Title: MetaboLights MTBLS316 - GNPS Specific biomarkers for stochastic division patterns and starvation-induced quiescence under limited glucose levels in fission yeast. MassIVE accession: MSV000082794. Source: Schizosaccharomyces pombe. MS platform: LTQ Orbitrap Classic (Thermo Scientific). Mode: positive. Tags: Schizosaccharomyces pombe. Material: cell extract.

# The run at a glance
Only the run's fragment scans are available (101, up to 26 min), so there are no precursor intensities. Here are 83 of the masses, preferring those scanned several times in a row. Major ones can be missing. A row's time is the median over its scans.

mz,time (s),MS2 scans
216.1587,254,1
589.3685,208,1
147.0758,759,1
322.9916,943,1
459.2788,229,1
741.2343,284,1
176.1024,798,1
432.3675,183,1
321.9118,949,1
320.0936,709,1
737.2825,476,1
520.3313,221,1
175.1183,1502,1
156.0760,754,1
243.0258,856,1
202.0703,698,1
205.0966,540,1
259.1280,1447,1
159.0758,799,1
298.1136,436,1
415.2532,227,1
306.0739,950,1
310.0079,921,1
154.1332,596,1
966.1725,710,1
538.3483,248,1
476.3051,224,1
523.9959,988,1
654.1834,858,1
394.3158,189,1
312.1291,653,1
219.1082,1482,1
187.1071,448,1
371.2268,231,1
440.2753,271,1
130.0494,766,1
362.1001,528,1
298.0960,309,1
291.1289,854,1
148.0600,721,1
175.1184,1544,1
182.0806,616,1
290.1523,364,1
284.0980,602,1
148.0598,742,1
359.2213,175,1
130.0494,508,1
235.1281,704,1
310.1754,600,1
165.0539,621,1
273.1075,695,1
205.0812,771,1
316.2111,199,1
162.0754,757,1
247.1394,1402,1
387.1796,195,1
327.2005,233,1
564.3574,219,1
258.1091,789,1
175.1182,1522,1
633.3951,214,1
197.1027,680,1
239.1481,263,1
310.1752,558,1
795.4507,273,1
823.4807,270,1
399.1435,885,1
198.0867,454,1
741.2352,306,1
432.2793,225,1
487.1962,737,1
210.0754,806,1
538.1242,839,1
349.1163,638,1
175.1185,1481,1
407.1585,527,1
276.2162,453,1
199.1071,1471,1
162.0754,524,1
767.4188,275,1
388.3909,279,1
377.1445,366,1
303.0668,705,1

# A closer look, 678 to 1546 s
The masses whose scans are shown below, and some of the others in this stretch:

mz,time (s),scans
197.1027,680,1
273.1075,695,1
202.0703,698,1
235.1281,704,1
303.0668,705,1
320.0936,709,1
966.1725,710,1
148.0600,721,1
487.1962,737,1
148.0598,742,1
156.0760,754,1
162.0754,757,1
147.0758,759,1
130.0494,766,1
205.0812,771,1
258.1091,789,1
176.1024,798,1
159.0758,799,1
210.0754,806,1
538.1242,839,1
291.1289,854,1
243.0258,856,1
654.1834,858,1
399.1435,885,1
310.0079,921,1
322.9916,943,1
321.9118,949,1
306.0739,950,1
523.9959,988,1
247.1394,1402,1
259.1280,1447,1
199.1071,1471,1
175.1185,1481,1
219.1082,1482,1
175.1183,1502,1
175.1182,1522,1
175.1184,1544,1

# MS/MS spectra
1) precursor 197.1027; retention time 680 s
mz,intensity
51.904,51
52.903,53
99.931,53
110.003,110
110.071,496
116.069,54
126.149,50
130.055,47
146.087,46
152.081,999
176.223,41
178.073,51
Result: Losses from the precursor: CH3NO to 152.081. Formula candidates: C8H13N4O2+ 0.12. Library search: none.

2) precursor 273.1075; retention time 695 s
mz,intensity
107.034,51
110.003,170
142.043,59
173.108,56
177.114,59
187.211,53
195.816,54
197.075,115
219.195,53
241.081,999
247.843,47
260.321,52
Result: Losses from the precursor: CH4O to 241.081. Formula candidates: C11H17N2O6+ 0.20. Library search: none.

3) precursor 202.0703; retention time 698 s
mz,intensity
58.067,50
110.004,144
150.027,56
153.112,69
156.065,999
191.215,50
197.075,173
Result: Composition C8H12NO5+; not identified further.
Candidates for C8H11NO5 [M+H]+, with the chance of each: 0.17 1-(1-carboxyethyl)-5-oxopyrrolidine-3-carboxylic acid, CC(C(=O)O)N1CC(C(=O)O)CC1=O | 0.83 none of these
Assigned peaks: 156.065: C7H10NO3+ loss of CH2O2

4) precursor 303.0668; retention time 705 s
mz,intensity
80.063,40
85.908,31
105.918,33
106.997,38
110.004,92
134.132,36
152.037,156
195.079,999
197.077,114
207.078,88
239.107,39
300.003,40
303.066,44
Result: Likely PIPES, O=S(=O)(O)CCN1CCN(CCS(=O)(=O)O)CC1 (C8H18N2O6S2, [M+H]+). Likely class: Diazinanes.
Candidates for C8H18N2O6S2 [M+H]+, with the chance of each: 0.89 PIPES, O=S(=O)(O)CCN1CCN(CCS(=O)(=O)O)CC1 | 0.11 none of these
Assigned peaks: 152.037: C4H10NO3S+ loss of C4H9NO3S | 195.079: C6H15N2O3S+ loss of C2H4O3S | 207.078: C7H15N2O3S+ loss of CH4O3S | 303.066: C8H19N2O6S2+ precursor

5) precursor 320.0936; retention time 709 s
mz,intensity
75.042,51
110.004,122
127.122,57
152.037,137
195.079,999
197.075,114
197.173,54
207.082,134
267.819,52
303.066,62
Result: Appears at about the same time as scan 4, and the two masses fit one molecule, C8H18N2O6S2, as [M+H]+ there and [M+NH4]+ here. So this ion is probably C8H22N3O6S2+.
Assigned peaks: 127.122: C7H15N2+ | 152.037: C4H10NO3S+ loss of C4H12N2O3S | 195.079: C6H15N2O3S+ loss of C2H7NO3S | 303.066: C8H19N2O6S2+ loss of NH3

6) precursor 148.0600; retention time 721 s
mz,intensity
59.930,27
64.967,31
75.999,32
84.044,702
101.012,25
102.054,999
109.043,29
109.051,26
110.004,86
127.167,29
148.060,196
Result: C5H10NO4+; most likely C5H9NO4 as [M+H]+. No structure assigned. Likely class: Carboxylic acids and derivatives.
Candidates for C5H9NO4 [M+H]+, with the chance of each: 0.30 glutamic acid, NC(CCC(=O)O)C(=O)O | 0.08 threo-beta-Methylaspartic acid, CC(C(=O)O)C(N)C(=O)O | 0.06 4-Hydroxyglutamate semialdehyde, NC(CC(O)C=O)C(=O)O | 0.56 none of these
Assigned peaks: 84.044: C4H6NO+ loss of CH2O2 + H2O | 102.054: C4H8NO2+ loss of CH2O2 | 148.060: C5H10NO4+ precursor

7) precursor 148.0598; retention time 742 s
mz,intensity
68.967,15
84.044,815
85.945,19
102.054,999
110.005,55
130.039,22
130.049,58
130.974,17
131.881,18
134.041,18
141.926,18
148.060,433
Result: Best structure, with high confidence: glutamic acid, NC(CCC(=O)O)C(=O)O (C5H9NO4, [M+H]+). Likely class: Carboxylic acids and derivatives.
Candidates for C5H9NO4 [M+H]+, with the chance of each: 0.90 glutamic acid, NC(CCC(=O)O)C(=O)O | 0.10 none of these
Assigned peaks: 84.044: C4H6NO+ loss of CH2O2 + H2O | 102.054: C4H8NO2+ loss of CH2O2 | 130.049: C5H8NO3+ loss of H2O | 148.060: C5H10NO4+ precursor

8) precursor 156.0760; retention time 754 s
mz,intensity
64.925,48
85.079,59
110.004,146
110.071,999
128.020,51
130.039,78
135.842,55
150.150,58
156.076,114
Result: C6H10N3O2+; most likely C6H9N3O2 as [M+H]+. No structure assigned.
Candidates for C6H9N3O2 [M+H]+, with the chance of each: 0.49 histidine, NC(Cc1c[nH]cn1)C(=O)O | 0.06 2-amino-1,3-diazabicyclo[3.2.0]hept-2-ene-7-carboxylic acid, NC1=NCC2CC(C(=O)O)N12 | 0.04 Cc1ncc(N)n1CC(=O)O (in silico) | 0.41 none of these
Assigned peaks: 110.071: C5H8N3+ loss of CH2O2 | 156.076: C6H10N3O2+ precursor

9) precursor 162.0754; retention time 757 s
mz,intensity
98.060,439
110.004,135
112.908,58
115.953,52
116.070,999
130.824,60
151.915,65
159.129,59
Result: C6H12NO4+; most likely C6H11NO4 as [M+H]+. No structure assigned. Likely class: Carboxylic acids and derivatives.
Candidates for C6H11NO4 [M+H]+, with the chance of each: 0.19 CC(CC(N)C(=O)O)C(=O)O | 0.07 2-Amino-3-methylpentanedioic acid, CC(CC(=O)O)C(N)C(=O)O | 0.04 O=C(O)C1CC(O)C(CO)N1 | 0.70 none of these
Assigned peaks: 98.060: C5H8NO+ loss of CH2O2 + H2O | 116.070: C5H10NO2+ loss of CH2O2

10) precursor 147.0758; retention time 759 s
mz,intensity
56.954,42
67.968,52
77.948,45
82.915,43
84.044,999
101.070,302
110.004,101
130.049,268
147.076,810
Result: Likely Glutamine, NC(=O)CCC(N)C(=O)O (C5H10N2O3, [M+H]+). Likely class: Carboxylic acids and derivatives.
Candidates for C5H10N2O3 [M+H]+, with the chance of each: 0.88 Glutamine, NC(=O)CCC(N)C(=O)O | 0.12 none of these
Assigned peaks: 84.044: C4H6NO+ loss of CH5NO2 | 101.070: C4H9N2O+ loss of CH2O2 | 130.049: C5H8NO3+ loss of NH3 | 147.076: C5H11N2O3+ precursor

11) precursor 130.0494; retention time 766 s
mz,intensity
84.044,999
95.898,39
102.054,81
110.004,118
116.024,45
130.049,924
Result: C5H8NO3+; most likely C5H7NO3 as [M+H]+. No structure assigned.
Candidates for C5H7NO3 [M+H]+, with the chance of each: 0.07 3-imino-4-oxopentanoic acid, CC(=O)C(=N)CC(=O)O | 0.05 4-Oxoproline, O=C1CNC(C(=O)O)C1 | 0.05 1-Pyrroline-4-hydroxy-2-carboxylate, O=C(O)C1=NCC(O)C1 | 0.83 none of these
Assigned peaks: 84.044: C4H6NO+ loss of CH2O2 | 102.054: C4H8NO2+ loss of CO | 130.049: C5H8NO3+ precursor

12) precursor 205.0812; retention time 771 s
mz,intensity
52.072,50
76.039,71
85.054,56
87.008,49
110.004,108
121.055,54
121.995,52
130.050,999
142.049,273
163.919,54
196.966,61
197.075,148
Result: C7H13N2O5+; most likely C7H12N2O5 as [M+H]+. No structure assigned. Likely class: Carboxylic acids and derivatives.
Candidates for C7H12N2O5 [M+H]+, with the chance of each: 0.11 Glutamylglycine, NC(CCC(=O)NCC(=O)O)C(=O)O | 0.89 none of these
Assigned peaks: 76.039: C2H6NO2+ loss of C5H7NO3 | 87.008: C3H3O3+ loss of C4H10N2O2 | 130.050: C5H8NO3+ loss of C2H5NO2 | 142.049: C6H8NO3+ loss of CH5NO2

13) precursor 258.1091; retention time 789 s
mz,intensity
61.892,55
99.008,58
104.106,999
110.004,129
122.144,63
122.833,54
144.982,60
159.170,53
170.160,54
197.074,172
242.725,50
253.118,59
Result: Best ion formula, uncertain: C8H21NO6P+. Likely class: Glycerophospholipids.
Assigned peaks: 99.008: C4H3O3+ | 104.106: C5H14NO+ loss of C3H7O5P

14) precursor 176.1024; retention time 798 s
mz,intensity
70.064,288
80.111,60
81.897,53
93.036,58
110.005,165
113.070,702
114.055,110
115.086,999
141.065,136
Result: Likely Citrulline, NC(=O)NCCCC(N)C(=O)O (C6H13N3O3, [M+H]+). Likely class: Carboxylic acids and derivatives.
Candidates for C6H13N3O3 [M+H]+, with the chance of each: 0.86 Citrulline, NC(=O)NCCCC(N)C(=O)O | 0.14 none of these
Assigned peaks: 70.064: C4H8N+ loss of C2H6N2O3 | 113.070: C5H9N2O+ loss of CH5NO2 | 114.055: C5H8NO2+ loss of CH6N2O | 115.086: C5H11N2O+ loss of CH3NO2 | 141.065: C6H9N2O2+ loss of H2O + NH3

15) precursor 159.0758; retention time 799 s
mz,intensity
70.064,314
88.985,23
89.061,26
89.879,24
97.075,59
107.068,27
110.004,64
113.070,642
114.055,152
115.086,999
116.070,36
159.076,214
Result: C6H11N2O3+; most likely C6H10N2O3 as [M+H]+. No structure assigned. Likely class: Carboxylic acids and derivatives.
Candidates for C6H10N2O3 [M+H]+, with the chance of each: 0.09 3-amino-2-oxopiperidine-1-carboxylic acid, NC1CCCN(C(=O)O)C1=O | 0.05 2-oxo-1,3-diazepane-4-carboxylic acid, O=C1NCCCC(C(=O)O)N1 | 0.86 none of these
Assigned peaks: 70.064: C4H8N+ loss of C2H3NO3 | 97.075: C5H9N2+ loss of CH2O3 | 113.070: C5H9N2O+ loss of CH2O2 | 114.055: C5H8NO2+ loss of CH3NO | 115.086: C5H11N2O+ loss of CO2 | 159.076: C6H11N2O3+ precursor

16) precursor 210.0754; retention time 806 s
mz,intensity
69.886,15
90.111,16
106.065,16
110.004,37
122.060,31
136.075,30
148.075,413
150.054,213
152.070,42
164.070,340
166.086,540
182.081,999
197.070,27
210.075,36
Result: C10H12NO4+; most likely C10H11NO4 as [M+H]+. No structure assigned.
Assigned peaks: 148.075: C9H10NO+ loss of CH2O3 | 150.054: C8H8NO2+ loss of C2H4O2 | 152.070: C8H10NO2+ loss of C2H2O2 | 164.070: C9H10NO2+ loss of CH2O2 | 166.086: C9H12NO2+ loss of CO2 | 182.081: C9H12NO3+ loss of CO | 210.075: C10H12NO4+ precursor

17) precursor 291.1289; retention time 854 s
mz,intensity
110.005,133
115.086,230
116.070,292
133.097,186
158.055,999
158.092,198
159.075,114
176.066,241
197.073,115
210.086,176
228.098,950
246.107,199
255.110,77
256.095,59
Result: Likely Argininosuccinic acid, N=C(NCCCC(N)C(=O)O)NC(CC(=O)O)C(=O)O (C10H18N4O6, [M+H]+). Likely class: Carboxylic acids and derivatives.
Candidates for C10H18N4O6 [M+H]+, with the chance of each: 0.72 Argininosuccinic acid, N=C(NCCCC(N)C(=O)O)NC(CC(=O)O)C(=O)O | 0.28 none of these
Assigned peaks: 115.086: C5H11N2O+ loss of C5H8N2O5 | 116.070: C5H10NO2+ loss of C5H9N3O4 | 133.097: C5H13N2O2+ loss of C5H6N2O4 | 158.055: C5H8N3O3+ loss of C5H11NO3 | 158.092: C6H12N3O2+ loss of C4H7NO4 | 159.075: C6H11N2O3+ loss of C4H8N2O3 | 176.066: C5H10N3O4+ loss of C5H9NO2 | 210.086: C9H12N3O3+ | 228.098: C9H14N3O4+ loss of CH5NO2 | 246.107: C9H16N3O5+ loss of CH3NO

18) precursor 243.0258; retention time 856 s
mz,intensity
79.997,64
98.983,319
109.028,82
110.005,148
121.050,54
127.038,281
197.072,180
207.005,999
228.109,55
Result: Losses from the precursor: 2 H2O to 207.005. Formula candidates: C6H12O8P+ 0.58. Assuming C6H12O8P+: fragments: 207.005 C6H8O6P+, 127.038 C6H7O3+, 121.050 C4H9O4+, 109.028 C6H5O2+, 98.983 H4O4P+. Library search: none.

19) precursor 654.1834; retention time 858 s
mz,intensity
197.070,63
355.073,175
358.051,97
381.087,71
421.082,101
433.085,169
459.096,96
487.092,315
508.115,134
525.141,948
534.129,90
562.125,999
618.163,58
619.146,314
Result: Losses from the precursor: H2O + NH3 to 619.146, C5H7NO3 to 525.141. No confident formula. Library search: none.

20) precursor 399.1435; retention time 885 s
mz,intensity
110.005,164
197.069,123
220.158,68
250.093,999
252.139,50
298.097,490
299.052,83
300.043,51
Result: Composition C15H23N6O5S+; not identified further. Likely class: 5'-deoxyribonucleosides.
Assigned peaks: 110.005: C5H4NS+ | 250.093: C10H12N5O3+ loss of C5H11NO2S

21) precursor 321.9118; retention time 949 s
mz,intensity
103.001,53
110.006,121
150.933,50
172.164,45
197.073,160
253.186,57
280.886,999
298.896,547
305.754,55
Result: Likely inorganic or metal-containing ion.

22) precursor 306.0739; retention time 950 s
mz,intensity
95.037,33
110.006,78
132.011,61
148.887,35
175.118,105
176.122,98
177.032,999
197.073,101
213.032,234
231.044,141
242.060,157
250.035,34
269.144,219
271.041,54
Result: Losses from the precursor: C5H7NO3 to 177.032. Formula candidates: C10H16N3O6S+ 0.10. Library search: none.

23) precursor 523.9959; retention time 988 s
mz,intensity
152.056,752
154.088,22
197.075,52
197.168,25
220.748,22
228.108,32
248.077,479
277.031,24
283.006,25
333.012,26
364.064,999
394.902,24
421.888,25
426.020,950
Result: Composition C10H17N5O14P3+; not identified further.
Assigned peaks: 152.056: C5H6N5O+ | 426.020: C10H14N5O10P2+ loss of H3PO4

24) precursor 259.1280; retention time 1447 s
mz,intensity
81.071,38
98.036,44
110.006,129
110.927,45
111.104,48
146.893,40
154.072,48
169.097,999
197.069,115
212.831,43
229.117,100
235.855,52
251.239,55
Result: Best ion formula, uncertain: C11H19N2O5+. A better scan would help confirm this.
Assigned peaks: 169.097: C8H13N2O2+ loss of C3H6O3 | 229.117: C10H17N2O4+ loss of CH2O

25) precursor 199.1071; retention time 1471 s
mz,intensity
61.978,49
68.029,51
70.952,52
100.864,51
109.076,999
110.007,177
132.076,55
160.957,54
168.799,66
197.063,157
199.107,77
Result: C9H15N2O3+; most likely C9H14N2O3 as [M+H]+. No structure assigned.
Assigned peaks: 109.076: C6H9N2+ loss of C3H6O3 | 199.107: C9H15N2O3+ precursor

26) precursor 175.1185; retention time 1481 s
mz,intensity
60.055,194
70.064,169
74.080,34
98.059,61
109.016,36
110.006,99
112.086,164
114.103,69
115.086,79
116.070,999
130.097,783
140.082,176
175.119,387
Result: C6H14N4O2, [M+H]+: Arginine or an isomer (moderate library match). N=C(N)NCCCC(N)C(=O)O. Compound class: Organic acids and derivatives / Carboxylic acids and derivatives.
Assigned peaks: 70.064: C4H8N+ loss of C2H7N3O2 | 112.086: C5H10N3+ loss of CH5NO2 | 116.070: C5H10NO2+ loss of CH5N3 | 130.097: C5H12N3O+ loss of CH3NO | 175.119: C6H15N4O2+ precursor

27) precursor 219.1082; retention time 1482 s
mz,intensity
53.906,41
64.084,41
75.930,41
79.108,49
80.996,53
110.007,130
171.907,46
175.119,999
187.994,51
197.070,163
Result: Best ion formula, uncertain: C7H15N4O4+. Likely class: Carboxylic acids and derivatives.
Assigned peaks: 80.996: C4HO2+ | 175.119: C6H15N4O2+ loss of CO2

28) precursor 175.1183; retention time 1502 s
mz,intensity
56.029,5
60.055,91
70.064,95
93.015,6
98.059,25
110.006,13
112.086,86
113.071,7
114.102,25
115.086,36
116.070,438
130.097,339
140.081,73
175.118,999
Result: [M+H]+ of C6H14N4O2. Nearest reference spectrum Arginine, C(=O)(O)C(N)CCCNC(=N)N; the fit is partial, so an isomer is as likely. Belongs to Carboxylic acids and derivatives.
Assigned peaks: 70.064: C4H8N+ loss of C2H7N3O2 | 112.086: C5H10N3+ loss of CH5NO2 | 116.070: C5H10NO2+ loss of CH5N3 | 130.097: C5H12N3O+ loss of CH3NO | 175.118: C6H15N4O2+ precursor

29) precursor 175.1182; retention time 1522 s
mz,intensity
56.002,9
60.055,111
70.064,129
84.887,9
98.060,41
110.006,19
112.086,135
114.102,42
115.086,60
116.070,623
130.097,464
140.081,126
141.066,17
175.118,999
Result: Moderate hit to Arginine, N=C(N)NCCCC(N)C(=O)O; C6H14N4O2 as [M+H]+. The formula is firmer than the structure. (Organic acids and derivatives > Carboxylic acids and derivatives).
Assigned peaks: 70.064: C4H8N+ loss of C2H7N3O2 | 112.086: C5H10N3+ loss of CH5NO2 | 116.070: C5H10NO2+ loss of CH5N3 | 130.097: C5H12N3O+ loss of CH3NO | 175.118: C6H15N4O2+ precursor

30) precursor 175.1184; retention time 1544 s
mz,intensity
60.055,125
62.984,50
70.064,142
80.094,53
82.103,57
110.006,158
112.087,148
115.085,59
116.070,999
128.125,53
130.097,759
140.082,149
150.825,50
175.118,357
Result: Tentatively Arginine, NC(N)=NCCCC(N)C(=O)O (C6H14N4O2, [M+H]+). Likely class: Carboxylic acids and derivatives.
Candidates for C6H14N4O2 [M+H]+, with the chance of each: 0.58 Arginine, NC(N)=NCCCC(N)C(=O)O | 0.04 [1-amino-4-(diaminomethylideneamino)butyl] formate, NC(N)=NCCCC(N)OC=O | 0.03 3-amino-5-(diaminomethylideneamino)pentanoic acid, N=C(N)NCCC(N)CC(=O)O | 0.35 none of these
Assigned peaks: 70.064: C4H8N+ loss of C2H7N3O2 | 112.087: C5H10N3+ loss of CH5NO2 | 115.085: C5H11N2O+ loss of CH4N2O | 116.070: C5H10NO2+ loss of CH5N3 | 130.097: C5H12N3O+ loss of CH3NO | 140.082: C6H10N3O+ loss of H2O + NH3 | 175.118: C6H15N4O2+ precursor

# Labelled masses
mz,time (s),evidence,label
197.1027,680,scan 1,no label
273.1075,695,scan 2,no label
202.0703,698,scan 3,C8H12NO5+
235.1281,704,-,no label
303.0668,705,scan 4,"likely PIPES, C8H18N2O6S2 [M+H]+, usually a lab contaminant"
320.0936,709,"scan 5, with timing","probably [M+NH4]+ of the molecule that gives 303.0668 (likely PIPES), usually a lab contaminant"
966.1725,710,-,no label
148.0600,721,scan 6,probably C5H9NO4 [M+H]+
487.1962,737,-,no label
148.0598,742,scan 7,"glutamic acid, C5H9NO4 [M+H]+"
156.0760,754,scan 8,probably C6H9N3O2 [M+H]+
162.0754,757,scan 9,probably C6H11NO4 [M+H]+
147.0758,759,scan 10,"likely Glutamine, C5H10N2O3 [M+H]+"
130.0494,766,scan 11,probably C5H7NO3 [M+H]+
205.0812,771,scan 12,probably C7H12N2O5 [M+H]+
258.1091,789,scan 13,tentatively C8H21NO6P+
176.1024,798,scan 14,"likely Citrulline, C6H13N3O3 [M+H]+"
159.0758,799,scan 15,probably C6H10N2O3 [M+H]+
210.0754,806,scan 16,probably C10H11NO4 [M+H]+
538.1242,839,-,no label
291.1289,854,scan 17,"likely Argininosuccinic acid, C10H18N4O6 [M+H]+"
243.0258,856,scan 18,no label
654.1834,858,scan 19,no label
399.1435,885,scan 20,C15H23N6O5S+
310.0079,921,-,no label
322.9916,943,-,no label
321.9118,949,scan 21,probably an inorganic or metal-containing ion
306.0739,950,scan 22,no label
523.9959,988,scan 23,C10H17N5O14P3+
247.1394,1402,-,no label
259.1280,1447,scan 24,tentatively C11H19N2O5+
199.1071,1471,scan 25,probably C9H14N2O3 [M+H]+
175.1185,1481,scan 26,"tentatively Arginine or an isomer, C6H14N4O2 [M+H]+"
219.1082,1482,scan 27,tentatively C7H15N4O4+
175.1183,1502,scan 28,"tentatively Arginine or an isomer, C6H14N4O2 [M+H]+"
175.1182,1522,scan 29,"tentatively Arginine or an isomer, C6H14N4O2 [M+H]+"
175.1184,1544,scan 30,"tentatively Arginine, C6H14N4O2 [M+H]+"

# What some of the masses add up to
- At 705 s, 2 masses probably come from one molecule, likely PIPES (C8H18N2O6S2), usually a lab contaminant: 303.0668 [M+H]+ and 320.0936 [M+NH4]+.